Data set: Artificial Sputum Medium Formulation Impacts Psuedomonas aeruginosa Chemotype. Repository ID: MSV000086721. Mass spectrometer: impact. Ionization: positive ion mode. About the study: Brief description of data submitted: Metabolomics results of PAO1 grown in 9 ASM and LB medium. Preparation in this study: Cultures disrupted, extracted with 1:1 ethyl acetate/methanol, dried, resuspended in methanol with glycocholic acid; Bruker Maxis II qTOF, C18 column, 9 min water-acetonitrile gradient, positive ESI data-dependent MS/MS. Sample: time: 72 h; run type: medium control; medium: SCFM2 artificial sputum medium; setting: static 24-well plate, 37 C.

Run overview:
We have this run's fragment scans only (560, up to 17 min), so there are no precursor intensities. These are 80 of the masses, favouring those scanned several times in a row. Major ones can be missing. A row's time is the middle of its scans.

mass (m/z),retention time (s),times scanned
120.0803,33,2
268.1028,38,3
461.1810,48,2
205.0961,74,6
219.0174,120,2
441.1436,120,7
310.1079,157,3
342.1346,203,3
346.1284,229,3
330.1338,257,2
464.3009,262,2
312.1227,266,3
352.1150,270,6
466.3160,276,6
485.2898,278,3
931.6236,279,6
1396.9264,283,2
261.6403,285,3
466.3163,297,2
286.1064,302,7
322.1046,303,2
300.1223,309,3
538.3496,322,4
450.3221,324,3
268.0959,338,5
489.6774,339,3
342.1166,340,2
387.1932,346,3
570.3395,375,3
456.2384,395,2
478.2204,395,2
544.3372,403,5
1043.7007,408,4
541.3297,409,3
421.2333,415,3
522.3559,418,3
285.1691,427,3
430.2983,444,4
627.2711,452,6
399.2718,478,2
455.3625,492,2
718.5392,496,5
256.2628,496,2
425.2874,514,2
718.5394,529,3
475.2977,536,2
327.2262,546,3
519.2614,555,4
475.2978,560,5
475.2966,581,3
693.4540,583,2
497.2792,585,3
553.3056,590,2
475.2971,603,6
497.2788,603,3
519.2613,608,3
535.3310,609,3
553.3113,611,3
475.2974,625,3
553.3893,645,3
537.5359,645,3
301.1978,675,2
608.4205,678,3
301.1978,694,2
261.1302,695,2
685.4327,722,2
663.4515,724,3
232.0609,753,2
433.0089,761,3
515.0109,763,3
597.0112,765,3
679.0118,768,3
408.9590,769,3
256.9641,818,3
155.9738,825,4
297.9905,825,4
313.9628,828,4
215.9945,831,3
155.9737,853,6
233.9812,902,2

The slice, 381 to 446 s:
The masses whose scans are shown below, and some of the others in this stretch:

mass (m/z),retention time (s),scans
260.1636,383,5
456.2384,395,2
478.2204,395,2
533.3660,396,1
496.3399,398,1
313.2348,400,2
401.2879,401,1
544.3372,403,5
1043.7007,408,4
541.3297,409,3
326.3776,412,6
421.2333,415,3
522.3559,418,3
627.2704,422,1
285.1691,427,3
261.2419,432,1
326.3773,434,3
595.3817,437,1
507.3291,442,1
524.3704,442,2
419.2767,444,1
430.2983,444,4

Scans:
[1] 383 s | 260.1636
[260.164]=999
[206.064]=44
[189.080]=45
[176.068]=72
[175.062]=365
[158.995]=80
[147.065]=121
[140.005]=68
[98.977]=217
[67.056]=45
Ion C16H22NO2+, likely [M+H]+ of C16H21NO2; structure open.

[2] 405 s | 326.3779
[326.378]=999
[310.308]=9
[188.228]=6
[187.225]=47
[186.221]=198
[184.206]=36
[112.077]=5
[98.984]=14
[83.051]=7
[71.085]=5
Likely Didecyl-dimethylammonium, CCCCCCCCCC[N+](C)(C)CCCCCCCCCC or a close isomer (C22H48N, [M]+). (p = 0.81). Likely class: Organonitrogen compounds.
Annotated peaks:
326.378 C22H48N+ (precursor)
186.221 C12H28N+
184.206 C12H26N+

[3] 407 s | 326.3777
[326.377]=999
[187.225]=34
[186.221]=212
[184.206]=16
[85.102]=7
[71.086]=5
Likely Didecyl-dimethylammonium, CCCCCCCCCC[N+](C)(C)CCCCCCCCCC or a close isomer (C22H48N, [M]+). (p = 0.81).
Annotated peaks:
326.377 C22H48N+ (precursor)
186.221 C12H28N+
184.206 C12H26N+

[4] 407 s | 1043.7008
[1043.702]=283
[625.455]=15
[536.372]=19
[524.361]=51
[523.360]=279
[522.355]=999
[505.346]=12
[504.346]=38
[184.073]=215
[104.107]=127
Composition C52H105N2O14P2+; not identified further. Some main peaks are unassigned, so the spectrum may be mixed.

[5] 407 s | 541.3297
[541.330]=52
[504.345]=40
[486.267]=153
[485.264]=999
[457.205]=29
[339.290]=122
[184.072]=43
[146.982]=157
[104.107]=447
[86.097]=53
No confident formula. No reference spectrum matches.

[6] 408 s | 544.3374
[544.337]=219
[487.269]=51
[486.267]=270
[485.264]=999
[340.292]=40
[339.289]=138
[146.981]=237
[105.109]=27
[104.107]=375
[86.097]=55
[M+Na]+ of C26H52NO7P. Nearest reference: LPC 18:1; the fit is partial.
Annotated peaks:
544.337 C26H52NNaO7P+ (precursor)
485.264 C23H43NaO7P+ loss of C3H9N
146.981 C2H5NaO4P+
104.107 C5H14NO+
86.097 C5H12N+

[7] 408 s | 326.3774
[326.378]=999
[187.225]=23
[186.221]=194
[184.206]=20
Likely Didecyl-dimethylammonium, CCCCCCCCCC[N+](C)(C)CCCCCCCCCC or a close isomer (C22H48N, [M]+). (p = 0.81). Likely class: Organonitrogen compounds.
Annotated peaks:
326.378 C22H48N+ (precursor)
186.221 C12H28N+
184.206 C12H26N+

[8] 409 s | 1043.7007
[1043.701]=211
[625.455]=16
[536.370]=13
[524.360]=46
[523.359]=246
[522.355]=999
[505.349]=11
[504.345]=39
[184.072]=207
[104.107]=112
Elutes with scan 6, and together they fit one molecule, C26H52NO7P, as [M+Na]+ there and [2M+H]+ here. That would make the ion C52H105N2O14P2+.

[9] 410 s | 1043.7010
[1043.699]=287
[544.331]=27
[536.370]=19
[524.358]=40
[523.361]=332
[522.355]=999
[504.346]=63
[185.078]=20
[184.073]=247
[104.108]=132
Appears at about the same time as scan 6, and together they fit one molecule, C26H52NO7P, as [M+Na]+ there and [2M+H]+ here. That would make the ion C52H105N2O14P2+.

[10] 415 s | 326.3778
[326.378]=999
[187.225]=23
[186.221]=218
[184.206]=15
Likely Didecyl-dimethylammonium, CCCCCCCCCC[N+](C)(C)CCCCCCCCCC or a close isomer (C22H48N, [M]+). (p = 0.81).
Annotated peaks:
326.378 C22H48N+ (precursor)
186.221 C12H28N+
184.206 C12H26N+

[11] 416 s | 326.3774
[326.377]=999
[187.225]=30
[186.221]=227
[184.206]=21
Likely Didecyl-dimethylammonium, CCCCCCCCCC[N+](C)(C)CCCCCCCCCC or a close isomer (C22H48N, [M]+). (p = 0.81). Likely class: Organonitrogen compounds.
Annotated peaks:
326.377 C22H48N+ (precursor)
186.221 C12H28N+
184.206 C12H26N+

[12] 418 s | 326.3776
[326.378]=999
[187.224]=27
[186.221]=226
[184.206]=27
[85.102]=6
Likely Didecyl-dimethylammonium, CCCCCCCCCC[N+](C)(C)CCCCCCCCCC or a close isomer (C22H48N, [M]+). (p = 0.81).
Annotated peaks:
326.378 C22H48N+ (precursor)
186.221 C12H28N+
184.206 C12H26N+

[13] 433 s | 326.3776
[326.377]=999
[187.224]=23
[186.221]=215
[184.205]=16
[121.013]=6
Likely Didecyl-dimethylammonium, CCCCCCCCCC[N+](C)(C)CCCCCCCCCC or a close isomer (C22H48N, [M]+). (p = 0.81).
Annotated peaks:
326.377 C22H48N+ (precursor)
186.221 C12H28N+
184.205 C12H26N+

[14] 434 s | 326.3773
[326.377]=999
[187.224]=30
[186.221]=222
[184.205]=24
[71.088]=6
Likely Didecyl-dimethylammonium, CCCCCCCCCC[N+](C)(C)CCCCCCCCCC or a close isomer (C22H48N, [M]+). (p = 0.81).
Annotated peaks:
326.377 C22H48N+ (precursor)
186.221 C12H28N+
184.205 C12H26N+

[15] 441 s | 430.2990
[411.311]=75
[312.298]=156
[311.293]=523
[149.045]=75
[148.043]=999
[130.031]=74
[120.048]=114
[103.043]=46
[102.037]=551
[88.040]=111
Tentative composition C23H44NO4S+. A better scan would help confirm this. (p = 0.55).
Annotated peaks:
311.293 C20H39O2+
148.043 C5H10NO2S+
130.031 C5H8NOS+
120.048 C4H10NOS+
102.037 C4H8NS+
88.040 C3H6NO2+

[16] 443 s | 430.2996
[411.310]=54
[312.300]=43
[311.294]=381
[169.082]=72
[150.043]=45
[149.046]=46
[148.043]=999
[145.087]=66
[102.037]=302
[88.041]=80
Tentative composition C23H44NO4S+. A better scan would help confirm this. (p = 0.64).
Annotated peaks:
311.294 C20H39O2+
148.043 C5H10NO2S+
145.087 C7H13O3+
102.037 C4H8NS+

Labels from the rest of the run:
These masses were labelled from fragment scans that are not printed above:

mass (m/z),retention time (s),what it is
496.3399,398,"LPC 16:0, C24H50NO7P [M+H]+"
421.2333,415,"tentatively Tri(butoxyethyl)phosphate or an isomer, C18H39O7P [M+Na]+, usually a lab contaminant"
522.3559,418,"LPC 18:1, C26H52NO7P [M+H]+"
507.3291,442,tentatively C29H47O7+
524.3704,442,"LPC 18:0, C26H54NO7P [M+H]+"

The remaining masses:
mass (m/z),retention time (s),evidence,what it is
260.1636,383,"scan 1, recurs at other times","probably C16H21NO2 [M+H]+ (perhaps background, or a peak's tail)"
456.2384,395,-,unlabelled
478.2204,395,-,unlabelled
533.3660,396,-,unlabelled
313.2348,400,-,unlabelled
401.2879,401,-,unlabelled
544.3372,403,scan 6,"tentatively LPC 18:1 or an isomer, C26H52NO7P [M+Na]+"
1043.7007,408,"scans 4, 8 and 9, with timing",probably [2M+H]+ of the molecule that gives 544.3372 (tentatively LPC 18:1 or an isomer)
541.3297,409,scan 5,unlabelled
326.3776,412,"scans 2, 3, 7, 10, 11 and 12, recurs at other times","likely Didecyl-dimethylammonium or an isomer, C22H48N [M]+, usually a lab contaminant (perhaps background, or a peak's tail)"
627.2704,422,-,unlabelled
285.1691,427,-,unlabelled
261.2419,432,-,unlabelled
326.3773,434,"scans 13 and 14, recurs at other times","likely Didecyl-dimethylammonium or an isomer, C22H48N [M]+, usually a lab contaminant (perhaps background, or a peak's tail)"
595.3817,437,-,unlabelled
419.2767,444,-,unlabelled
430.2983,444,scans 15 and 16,tentatively C23H44NO4S+

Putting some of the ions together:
- At 403 s, 2 masses probably come from one molecule, tentatively LPC 18:1 or an isomer (C26H52NO7P): 544.3372 [M+Na]+ and 1043.7007 [2M+H]+.